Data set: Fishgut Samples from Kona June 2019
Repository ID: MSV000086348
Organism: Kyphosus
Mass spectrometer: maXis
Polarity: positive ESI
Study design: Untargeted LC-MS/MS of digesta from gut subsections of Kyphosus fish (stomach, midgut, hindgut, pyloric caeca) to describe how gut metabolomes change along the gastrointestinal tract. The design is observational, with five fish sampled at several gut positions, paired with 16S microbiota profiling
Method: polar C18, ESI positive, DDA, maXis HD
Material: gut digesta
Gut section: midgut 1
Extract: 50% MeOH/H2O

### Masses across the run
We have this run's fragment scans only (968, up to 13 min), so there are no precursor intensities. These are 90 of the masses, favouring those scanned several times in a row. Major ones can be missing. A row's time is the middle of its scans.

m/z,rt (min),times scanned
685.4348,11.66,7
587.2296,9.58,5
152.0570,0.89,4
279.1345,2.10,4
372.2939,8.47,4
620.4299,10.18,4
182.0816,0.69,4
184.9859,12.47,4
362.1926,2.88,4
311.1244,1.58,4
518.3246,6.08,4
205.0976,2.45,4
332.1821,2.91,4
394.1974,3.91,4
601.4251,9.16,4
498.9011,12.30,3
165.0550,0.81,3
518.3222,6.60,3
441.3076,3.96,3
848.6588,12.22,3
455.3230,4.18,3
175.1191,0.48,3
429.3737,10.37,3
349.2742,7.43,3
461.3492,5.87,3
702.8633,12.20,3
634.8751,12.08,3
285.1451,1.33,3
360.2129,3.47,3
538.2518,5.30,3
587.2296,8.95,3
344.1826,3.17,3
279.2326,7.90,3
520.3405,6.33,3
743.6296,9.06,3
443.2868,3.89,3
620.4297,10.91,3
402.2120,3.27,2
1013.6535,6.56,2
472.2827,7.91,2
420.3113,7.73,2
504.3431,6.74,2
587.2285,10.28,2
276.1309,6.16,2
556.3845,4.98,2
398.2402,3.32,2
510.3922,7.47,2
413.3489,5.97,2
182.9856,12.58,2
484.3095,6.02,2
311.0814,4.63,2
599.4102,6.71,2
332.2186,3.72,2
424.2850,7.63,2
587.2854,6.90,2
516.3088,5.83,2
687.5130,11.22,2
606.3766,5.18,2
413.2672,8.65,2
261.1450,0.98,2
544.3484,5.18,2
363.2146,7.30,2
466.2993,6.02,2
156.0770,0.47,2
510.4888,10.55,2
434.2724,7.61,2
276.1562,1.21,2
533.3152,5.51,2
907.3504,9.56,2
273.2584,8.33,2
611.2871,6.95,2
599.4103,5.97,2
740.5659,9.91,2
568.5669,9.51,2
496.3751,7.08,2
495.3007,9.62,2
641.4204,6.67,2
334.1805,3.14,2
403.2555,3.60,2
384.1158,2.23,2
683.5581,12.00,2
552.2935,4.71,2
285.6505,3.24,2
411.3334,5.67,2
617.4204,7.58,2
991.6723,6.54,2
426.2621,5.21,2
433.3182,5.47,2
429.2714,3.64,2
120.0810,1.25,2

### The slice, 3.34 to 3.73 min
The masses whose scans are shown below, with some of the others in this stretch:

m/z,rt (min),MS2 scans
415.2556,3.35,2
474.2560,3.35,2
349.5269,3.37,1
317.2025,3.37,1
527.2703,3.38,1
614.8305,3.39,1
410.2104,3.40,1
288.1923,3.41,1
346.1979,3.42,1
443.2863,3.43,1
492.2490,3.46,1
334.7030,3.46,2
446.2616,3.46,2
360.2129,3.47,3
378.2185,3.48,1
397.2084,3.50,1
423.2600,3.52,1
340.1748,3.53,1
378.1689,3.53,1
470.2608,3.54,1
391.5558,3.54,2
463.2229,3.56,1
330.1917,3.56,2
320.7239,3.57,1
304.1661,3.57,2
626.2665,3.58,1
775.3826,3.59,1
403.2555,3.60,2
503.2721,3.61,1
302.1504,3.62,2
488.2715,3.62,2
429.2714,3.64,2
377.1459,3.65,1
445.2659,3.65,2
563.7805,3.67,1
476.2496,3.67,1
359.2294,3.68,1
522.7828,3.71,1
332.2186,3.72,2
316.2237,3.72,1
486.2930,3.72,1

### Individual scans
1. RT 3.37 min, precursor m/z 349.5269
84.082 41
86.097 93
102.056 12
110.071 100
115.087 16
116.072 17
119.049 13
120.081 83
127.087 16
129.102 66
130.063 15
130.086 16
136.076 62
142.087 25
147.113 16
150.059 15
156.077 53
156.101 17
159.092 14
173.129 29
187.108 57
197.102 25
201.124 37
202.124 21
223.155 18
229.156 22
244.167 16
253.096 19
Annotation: Fragments with one fitting formula: 147.113 C6H15N2O2+, 142.087 C7H12NO2+, 136.076 C8H10NO+, 129.102 C6H13N2O+, 127.087 C6H11N2O+, 120.081 C8H10N+, 115.087 C5H11N2O+, 110.071 C5H8N3+, 102.056 C4H8NO2+, 86.097 C5H12N+. Commonly read as 136.076 (tyrosine immonium), 120.081 (phenylalanine immonium), 110.071 (histidine immonium), though other structures fit.

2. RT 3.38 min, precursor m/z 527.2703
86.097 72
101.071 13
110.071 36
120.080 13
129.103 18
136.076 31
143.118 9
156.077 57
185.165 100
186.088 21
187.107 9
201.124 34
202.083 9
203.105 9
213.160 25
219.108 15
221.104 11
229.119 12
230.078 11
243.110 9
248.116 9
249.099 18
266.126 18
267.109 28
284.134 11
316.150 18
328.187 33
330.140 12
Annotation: Fragments with one fitting formula: 156.077 C6H10N3O2+, 136.076 C8H10NO+, 129.103 C6H13N2O+, 110.071 C5H8N3+, 101.071 C4H9N2O+, 86.097 C5H12N+. Commonly read as 136.076 (tyrosine immonium), 110.071 (histidine immonium), 86.097 (leucine or isoleucine immonium), though other structures fit.

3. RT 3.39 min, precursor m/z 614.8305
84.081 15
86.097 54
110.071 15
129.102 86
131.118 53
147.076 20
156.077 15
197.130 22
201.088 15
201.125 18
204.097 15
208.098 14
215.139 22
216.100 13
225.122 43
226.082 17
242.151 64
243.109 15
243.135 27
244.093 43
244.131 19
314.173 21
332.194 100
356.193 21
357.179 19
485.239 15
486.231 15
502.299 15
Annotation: Fragments with one fitting formula: 156.077 C6H10N3O2+, 131.118 C6H15N2O+, 110.071 C5H8N3+, 86.097 C5H12N+, 84.081 C5H10N+. Commonly read as 110.071 (histidine immonium), 86.097 (leucine or isoleucine immonium), though other structures fit.

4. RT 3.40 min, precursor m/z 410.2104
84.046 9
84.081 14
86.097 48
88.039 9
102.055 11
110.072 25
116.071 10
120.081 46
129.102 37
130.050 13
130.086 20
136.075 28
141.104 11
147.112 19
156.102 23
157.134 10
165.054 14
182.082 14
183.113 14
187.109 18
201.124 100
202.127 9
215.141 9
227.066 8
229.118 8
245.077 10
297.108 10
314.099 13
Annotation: Fragments with one fitting formula: 157.134 C8H17N2O+, 156.102 C8H14NO2+, 130.086 C6H12NO2+, 130.050 C5H8NO3+, 129.102 C6H13N2O+, 120.081 C8H10N+, 116.071 C5H10NO2+, 110.072 C5H8N3+, 102.055 C4H8NO2+, 88.039 C3H6NO2+, 86.097 C5H12N+, 84.081 C5H10N+. Commonly read as 120.081 (phenylalanine immonium), 110.072 (histidine immonium), 86.097 (leucine or isoleucine immonium), though other structures fit.

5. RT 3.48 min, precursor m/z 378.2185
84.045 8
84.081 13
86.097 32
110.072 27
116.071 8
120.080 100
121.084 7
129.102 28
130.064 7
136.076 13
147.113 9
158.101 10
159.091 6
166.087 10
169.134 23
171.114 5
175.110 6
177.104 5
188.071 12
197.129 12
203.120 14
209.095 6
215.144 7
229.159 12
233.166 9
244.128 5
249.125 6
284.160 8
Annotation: Fragments with one fitting formula: 169.134 C9H17N2O+, 166.087 C9H12NO2+, 147.113 C6H15N2O2+, 136.076 C8H10NO+, 129.102 C6H13N2O+, 120.080 C8H10N+, 116.071 C5H10NO2+, 110.072 C5H8N3+, 86.097 C5H12N+, 84.081 C5H10N+, 84.045 C4H6NO+. Commonly read as 120.080 (phenylalanine immonium), 110.072 (histidine immonium), 86.097 (leucine or isoleucine immonium), though other structures fit. Ranked ion formulas (unconfirmed): C23H28N3O2+, score 0.47.

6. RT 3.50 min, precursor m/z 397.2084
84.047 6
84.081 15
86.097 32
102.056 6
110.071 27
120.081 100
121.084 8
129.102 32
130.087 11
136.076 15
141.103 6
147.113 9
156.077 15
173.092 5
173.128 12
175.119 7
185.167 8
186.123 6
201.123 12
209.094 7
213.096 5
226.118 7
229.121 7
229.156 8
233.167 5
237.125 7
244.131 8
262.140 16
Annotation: Best ion formula, uncertain: C18H29N4O6+.
Fragment ions:
- m/z 84.081 C5H10N+
- m/z 86.097 C5H12N+
- m/z 102.056 C4H8NO2+
- m/z 110.071 C5H8N3+
- m/z 120.081 C8H10N+
- m/z 129.102 C6H13N2O+
- m/z 130.087 C6H12NO2+
- m/z 136.076 C8H10NO+
- m/z 141.103 C7H13N2O+
- m/z 147.113 C6H15N2O2+
- m/z 156.077 C6H10N3O2+
- m/z 173.092 C7H13N2O3+
- m/z 173.128 C8H17N2O2+
- m/z 175.119 C6H15N4O2+
- m/z 186.123 C8H16N3O2+
- m/z 201.123 C9H17N2O3+ (C9H12N2O3 lost)
- m/z 262.140 C10H20N3O5+ (C8H9NO lost)

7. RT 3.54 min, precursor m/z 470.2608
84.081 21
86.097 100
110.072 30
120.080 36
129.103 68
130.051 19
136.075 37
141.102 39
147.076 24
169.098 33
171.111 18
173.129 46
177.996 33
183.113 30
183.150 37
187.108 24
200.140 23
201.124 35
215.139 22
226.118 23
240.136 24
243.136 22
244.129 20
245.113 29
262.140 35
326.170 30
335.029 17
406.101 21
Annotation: Best ion formula, uncertain: C21H36N5O7+. This ion alone may not settle the call.
Fragment ions:
- m/z 84.081 C5H10N+
- m/z 86.097 C5H12N+
- m/z 110.072 C5H8N3+
- m/z 129.103 C6H13N2O+
- m/z 130.051 C5H8NO3+
- m/z 136.075 C6H8N4+•
- m/z 141.102 C7H13N2O+
- m/z 147.076 C5H11N2O3+
- m/z 169.098 C8H13N2O2+
- m/z 173.129 C8H17N2O2+
- m/z 183.113 C9H15N2O2+
- m/z 183.150 C10H19N2O+
- m/z 187.108 C8H15N2O3+
- m/z 200.140 C9H18N3O2+
- m/z 201.124 C9H17N2O3+
- m/z 215.139 C10H19N2O3+
- m/z 240.136 C13H20O4+•
- m/z 244.129 C10H18N3O4+
- m/z 245.113 C10H17N2O5+
- m/z 262.140 C10H20N3O5+

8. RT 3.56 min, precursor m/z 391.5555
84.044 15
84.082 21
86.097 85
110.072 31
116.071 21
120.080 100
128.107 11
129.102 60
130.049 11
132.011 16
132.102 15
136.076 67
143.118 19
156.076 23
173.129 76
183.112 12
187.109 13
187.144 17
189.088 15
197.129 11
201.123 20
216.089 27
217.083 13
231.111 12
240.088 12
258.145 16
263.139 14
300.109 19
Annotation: Fragments with one fitting formula: 173.129 C8H17N2O2+, 143.118 C7H15N2O+, 136.076 C8H10NO+, 129.102 C6H13N2O+, 120.080 C8H10N+, 116.071 C5H10NO2+, 86.097 C5H12N+, 84.044 C4H6NO+. Commonly read as 136.076 (tyrosine immonium), 120.080 (phenylalanine immonium), 86.097 (leucine or isoleucine immonium), though other structures fit.

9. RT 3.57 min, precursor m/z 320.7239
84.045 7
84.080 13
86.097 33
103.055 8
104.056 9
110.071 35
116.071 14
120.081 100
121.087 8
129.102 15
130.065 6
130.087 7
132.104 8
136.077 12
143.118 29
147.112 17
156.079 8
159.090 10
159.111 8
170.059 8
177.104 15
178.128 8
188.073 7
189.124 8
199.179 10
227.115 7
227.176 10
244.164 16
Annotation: Fragments with one fitting formula: 120.081 C8H10N+, 116.071 C5H10NO2+, 86.097 C5H12N+, 84.080 C5H10N+. Commonly read as 120.081 (phenylalanine immonium), 86.097 (leucine or isoleucine immonium), though other structures fit.

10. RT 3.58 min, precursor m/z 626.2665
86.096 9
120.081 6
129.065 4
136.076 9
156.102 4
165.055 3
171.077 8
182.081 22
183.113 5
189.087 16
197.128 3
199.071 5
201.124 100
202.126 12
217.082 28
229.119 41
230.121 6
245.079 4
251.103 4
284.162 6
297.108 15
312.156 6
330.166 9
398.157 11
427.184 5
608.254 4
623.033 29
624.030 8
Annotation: [M+H]+ of C27H39N5O12; a weak lead is CC(C)CC(NC(=O)C(N)CC(=O)O)C(=O)NC(C(=O)NC(CC(=O)O)C(=O)NC(Cc1ccc(O)cc1)C(=O)O)C(C)O or something close to it. Likely class: Polypeptides.
Fragment ions:
- m/z 86.096 C5H12N+
- m/z 120.081 C8H10N+
- m/z 136.076 C8H10NO+
- m/z 156.102 C8H14NO2+
- m/z 171.077 C7H11N2O3+
- m/z 182.081 C9H12NO3+
- m/z 183.113 C9H15N2O2+
- m/z 189.087 C7H13N2O4+
- m/z 199.071 C8H11N2O4+
- m/z 201.124 C9H17N2O3+
- m/z 217.082 C8H13N2O5+
- m/z 229.119 C10H17N2O4+
- m/z 251.103 C12H15N2O4+
- m/z 297.108 C13H17N2O6+
- m/z 312.156 C14H22N3O5+
- m/z 330.166 C14H24N3O6+
- m/z 398.157 C17H24N3O8+
- m/z 427.184 C18H27N4O8+ (C9H13NO4 lost)

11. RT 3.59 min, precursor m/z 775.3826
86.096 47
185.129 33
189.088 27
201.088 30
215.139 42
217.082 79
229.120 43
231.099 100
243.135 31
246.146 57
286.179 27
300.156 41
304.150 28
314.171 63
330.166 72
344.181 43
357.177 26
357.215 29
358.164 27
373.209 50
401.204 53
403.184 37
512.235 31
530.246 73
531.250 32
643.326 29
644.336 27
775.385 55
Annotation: Fragments with one fitting formula: 86.096 C5H12N+. Commonly read as 86.096 (leucine or isoleucine immonium), though other structures fit.

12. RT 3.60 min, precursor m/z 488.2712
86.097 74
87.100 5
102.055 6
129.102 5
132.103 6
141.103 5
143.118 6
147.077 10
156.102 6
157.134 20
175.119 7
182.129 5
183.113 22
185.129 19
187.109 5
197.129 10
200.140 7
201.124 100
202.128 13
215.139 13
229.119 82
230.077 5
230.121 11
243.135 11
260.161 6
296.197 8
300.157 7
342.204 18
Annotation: Best ion formula, uncertain: C21H38N5O8+.
Fragment ions:
- m/z 86.097 C5H12N+
- m/z 102.055 C4H8NO2+
- m/z 129.102 C6H13N2O+
- m/z 132.103 C6H14NO2+
- m/z 141.103 C7H13N2O+
- m/z 143.118 C7H15N2O+
- m/z 147.077 C5H11N2O3+
- m/z 156.102 C8H14NO2+
- m/z 157.134 C8H17N2O+
- m/z 175.119 C6H15N4O2+
- m/z 182.129 C9H16N3O+
- m/z 183.113 C9H15N2O2+
- m/z 185.129 C9H17N2O2+
- m/z 187.109 C8H15N2O3+
- m/z 197.129 C10H17N2O2+
- m/z 200.140 C9H18N3O2+
- m/z 201.124 C9H17N2O3+
- m/z 215.139 C10H19N2O3+
- m/z 229.119 C10H17N2O4+
- m/z 230.077 C8H12N3O5+
- m/z 243.135 C11H19N2O4+
- m/z 260.161 C11H22N3O4+
- m/z 296.197 C15H26N3O3+ (C6H12N2O5 lost)
- m/z 342.204 C16H28N3O5+ (C5H10N2O3 lost)

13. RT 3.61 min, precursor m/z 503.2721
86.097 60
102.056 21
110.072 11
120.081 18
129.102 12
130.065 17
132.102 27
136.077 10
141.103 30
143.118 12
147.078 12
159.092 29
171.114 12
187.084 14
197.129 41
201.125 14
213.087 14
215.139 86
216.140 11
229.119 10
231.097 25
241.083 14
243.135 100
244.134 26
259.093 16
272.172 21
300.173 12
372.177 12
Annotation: C22H39N4O9+; most likely C22H38N4O9 as [M+H]+. No structure assigned.
Fragment ions:
- m/z 86.097 C5H12N+
- m/z 102.056 C4H8NO2+
- m/z 110.072 C5H8N3+
- m/z 120.081 C8H10N+
- m/z 129.102 C6H13N2O+
- m/z 130.065 C9H8N+
- m/z 132.102 C6H14NO2+
- m/z 136.077 C8H10NO+
- m/z 141.103 C7H13N2O+
- m/z 143.118 C7H15N2O+
- m/z 159.092 C10H11N2+
- m/z 171.114 C8H15N2O2+
- m/z 197.129 C10H17N2O2+
- m/z 201.125 C9H17N2O3+
- m/z 213.087 C9H13N2O4+
- m/z 215.139 C10H19N2O3+
- m/z 229.119 C10H17N2O4+
- m/z 241.083 C10H13N2O5+
- m/z 243.135 C11H19N2O4+
- m/z 244.134 C15H18NO2+
- m/z 259.093 C10H15N2O6+
- m/z 300.173 C19H24O3+•
- m/z 372.177 C16H26N3O7+ (C6H13NO2 lost)
Possible structures for C22H38N4O9 [M+H]+ (probability):
- CC(C)CC(N)C(=O)NC(CCC(=O)O)C(=O)NC(CCC(=O)O)C(=O)NC(CC(C)C)C(=O)O 0.18
- CCC(C)C(N)C(=O)NC(CCC(=O)O)C(=O)NC(CCC(=O)O)C(=O)NC(C(=O)O)C(C)CC (in silico) 0.04
- other 0.78

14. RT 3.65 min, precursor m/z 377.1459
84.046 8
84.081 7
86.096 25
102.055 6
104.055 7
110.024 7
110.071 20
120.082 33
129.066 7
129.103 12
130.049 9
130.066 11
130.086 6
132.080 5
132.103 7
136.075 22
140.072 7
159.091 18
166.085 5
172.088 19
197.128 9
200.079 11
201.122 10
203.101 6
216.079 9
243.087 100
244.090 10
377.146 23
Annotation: [M+H]+ of C17H20N4O6, probably Riboflavin, Cc1cc2nc3c(=O)[nH]c(=O)nc-3n(CC(O)C(O)C(O)CO)c2cc1C. Likely class: Pteridines and derivatives.
Fragment ions:
- m/z 84.081 C5H10N+
- m/z 86.096 C5H12N+
- m/z 102.055 C4H8NO2+
- m/z 110.024 C5H4NO2+
- m/z 110.071 C5H8N3+
- m/z 120.082 C8H10N+
- m/z 129.066 C5H9N2O2+
- m/z 129.103 C6H13N2O+
- m/z 130.049 C5H8NO3+
- m/z 130.066 C9H8N+
- m/z 130.086 C6H12NO2+
- m/z 132.080 C9H10N+
- m/z 136.075 C8H10NO+
- m/z 140.072 C7H10NO2+
- m/z 159.091 C10H11N2+
- m/z 172.088 C10H10N3+
- m/z 197.128 C10H17N2O2+ (C7H4N2O4 lost)
- m/z 200.079 C8H12N2O4+•
- m/z 377.146 precursor
Possible structures for C17H20N4O6 [M+H]+ (probability):
- Riboflavin, Cc1cc2nc3c(=O)[nH]c(=O)nc-3n(CC(O)C(O)C(O)CO)c2cc1C 0.84
- other 0.16

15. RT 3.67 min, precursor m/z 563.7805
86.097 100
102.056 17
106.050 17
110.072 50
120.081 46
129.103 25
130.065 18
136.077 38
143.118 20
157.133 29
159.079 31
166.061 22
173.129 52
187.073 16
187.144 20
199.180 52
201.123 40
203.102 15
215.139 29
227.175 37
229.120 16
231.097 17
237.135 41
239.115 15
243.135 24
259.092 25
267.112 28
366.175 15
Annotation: Fragments with one fitting formula: 173.129 C8H17N2O2+, 166.061 C7H8N3O2+, 143.118 C7H15N2O+, 130.065 C9H8N+, 129.103 C6H13N2O+, 120.081 C8H10N+, 106.050 C3H8NO3+, 102.056 C4H8NO2+, 86.097 C5H12N+. Commonly read as 130.065 (indole methylene), 120.081 (phenylalanine immonium), 86.097 (leucine or isoleucine immonium), though other structures fit.

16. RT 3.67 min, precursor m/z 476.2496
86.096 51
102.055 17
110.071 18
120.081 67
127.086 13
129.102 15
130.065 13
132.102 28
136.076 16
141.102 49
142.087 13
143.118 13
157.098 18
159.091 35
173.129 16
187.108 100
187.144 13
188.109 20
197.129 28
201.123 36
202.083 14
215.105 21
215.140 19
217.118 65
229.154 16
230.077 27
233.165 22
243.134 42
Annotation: Fragments with one fitting formula: 173.129 C8H17N2O2+, 159.091 C10H11N2+, 157.098 C7H13N2O2+, 141.102 C7H13N2O+, 136.076 C8H10NO+, 130.065 C9H8N+, 129.102 C6H13N2O+, 120.081 C8H10N+, 110.071 C5H8N3+, 102.055 C4H8NO2+, 86.096 C5H12N+. Commonly read as 159.091 (tryptophan immonium), 136.076 (tyrosine immonium), 120.081 (phenylalanine immonium), though other structures fit.

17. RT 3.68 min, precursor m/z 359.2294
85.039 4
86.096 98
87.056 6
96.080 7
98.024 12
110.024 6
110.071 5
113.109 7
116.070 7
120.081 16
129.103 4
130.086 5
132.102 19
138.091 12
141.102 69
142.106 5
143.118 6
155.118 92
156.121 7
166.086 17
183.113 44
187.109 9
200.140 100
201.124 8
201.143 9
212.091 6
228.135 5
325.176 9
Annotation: [M+H]+ of C16H30N4O5; a weak lead is Asn-Ile-Leu, CCC(C)C(NC(=O)C(N)CC(N)=O)C(=O)NC(CC(C)C)C(=O)O or something close to it.
Fragment ions:
- m/z 86.096 C5H12N+
- m/z 87.056 C3H7N2O+
- m/z 96.080 C6H10N+
- m/z 98.024 C4H4NO2+
- m/z 110.024 C5H4NO2+
- m/z 110.071 C5H8N3+
- m/z 116.070 C5H10NO2+
- m/z 120.081 C8H10N+
- m/z 129.103 C6H13N2O+
- m/z 130.086 C6H12NO2+
- m/z 132.102 C6H14NO2+
- m/z 138.091 C6H10N4+•
- m/z 141.102 C7H13N2O+
- m/z 143.118 C7H15N2O+
- m/z 155.118 C8H15N2O+
- m/z 166.086 C9H12NO2+ (C7H19N3O3 lost)
- m/z 183.113 C9H15N2O2+ (C7H16N2O3 lost)
- m/z 200.140 C9H18N3O2+ (C7H13NO3 lost)
- m/z 201.124 C9H17N2O3+ (C7H14N2O2 lost)
- m/z 212.091 C10H14NO4+ (C6H17N3O lost)
- m/z 228.135 C10H18N3O3+ (C6H13NO2 lost)

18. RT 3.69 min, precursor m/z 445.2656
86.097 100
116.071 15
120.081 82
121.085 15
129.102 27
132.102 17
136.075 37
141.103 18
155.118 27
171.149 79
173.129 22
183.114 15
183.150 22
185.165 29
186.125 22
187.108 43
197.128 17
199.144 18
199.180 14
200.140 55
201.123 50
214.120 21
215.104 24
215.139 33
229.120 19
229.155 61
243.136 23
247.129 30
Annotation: Fragments with one fitting formula: 173.129 C8H17N2O2+, 155.118 C8H15N2O+, 141.103 C7H13N2O+, 129.102 C6H13N2O+, 120.081 C8H10N+, 116.071 C5H10NO2+, 86.097 C5H12N+. Commonly read as 120.081 (phenylalanine immonium), though other structures fit. Ranked ion formulas (unconfirmed): C20H37N4O7+, score 0.17.

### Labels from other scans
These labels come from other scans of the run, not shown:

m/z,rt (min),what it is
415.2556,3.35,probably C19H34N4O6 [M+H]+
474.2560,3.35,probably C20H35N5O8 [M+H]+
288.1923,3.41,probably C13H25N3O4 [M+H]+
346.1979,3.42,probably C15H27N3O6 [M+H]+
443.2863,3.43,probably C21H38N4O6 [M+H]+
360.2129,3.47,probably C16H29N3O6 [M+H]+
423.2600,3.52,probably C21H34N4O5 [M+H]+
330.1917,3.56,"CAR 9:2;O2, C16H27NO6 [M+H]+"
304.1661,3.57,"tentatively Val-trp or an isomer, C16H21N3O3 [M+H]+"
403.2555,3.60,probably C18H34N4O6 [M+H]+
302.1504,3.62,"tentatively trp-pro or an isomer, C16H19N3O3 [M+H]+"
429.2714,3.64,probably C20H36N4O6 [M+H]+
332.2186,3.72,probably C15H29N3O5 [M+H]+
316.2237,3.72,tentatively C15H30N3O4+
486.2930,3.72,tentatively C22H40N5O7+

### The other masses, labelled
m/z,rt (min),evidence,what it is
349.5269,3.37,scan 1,unassigned
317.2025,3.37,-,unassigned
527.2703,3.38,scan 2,unassigned
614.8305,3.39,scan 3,unassigned
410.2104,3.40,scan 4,unassigned
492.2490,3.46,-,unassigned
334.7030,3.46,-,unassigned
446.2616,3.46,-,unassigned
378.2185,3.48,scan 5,unassigned
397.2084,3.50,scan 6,tentatively C18H29N4O6+
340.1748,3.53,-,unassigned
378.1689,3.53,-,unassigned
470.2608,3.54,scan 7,tentatively C21H36N5O7+
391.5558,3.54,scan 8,unassigned
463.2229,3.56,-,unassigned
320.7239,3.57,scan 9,unassigned
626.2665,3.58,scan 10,"tentatively CC(C)CC(NC(=O)C(N)CC(=O)O)C(=O)NC(C(=O)NC(CC(=O)O)C(=O)NC(Cc1ccc(O)cc1)C(=O)O)C(C)O or an isomer, C27H39N5O12 [M+H]+"
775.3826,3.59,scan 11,unassigned
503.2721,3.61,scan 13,probably C22H38N4O9 [M+H]+
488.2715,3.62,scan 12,tentatively C21H38N5O8+
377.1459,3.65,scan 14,"likely Riboflavin, C17H20N4O6 [M+H]+"
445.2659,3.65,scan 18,unassigned
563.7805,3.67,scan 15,unassigned
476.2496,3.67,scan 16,unassigned
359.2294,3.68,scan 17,"tentatively Asn-Ile-Leu or an isomer, C16H30N4O5 [M+H]+"
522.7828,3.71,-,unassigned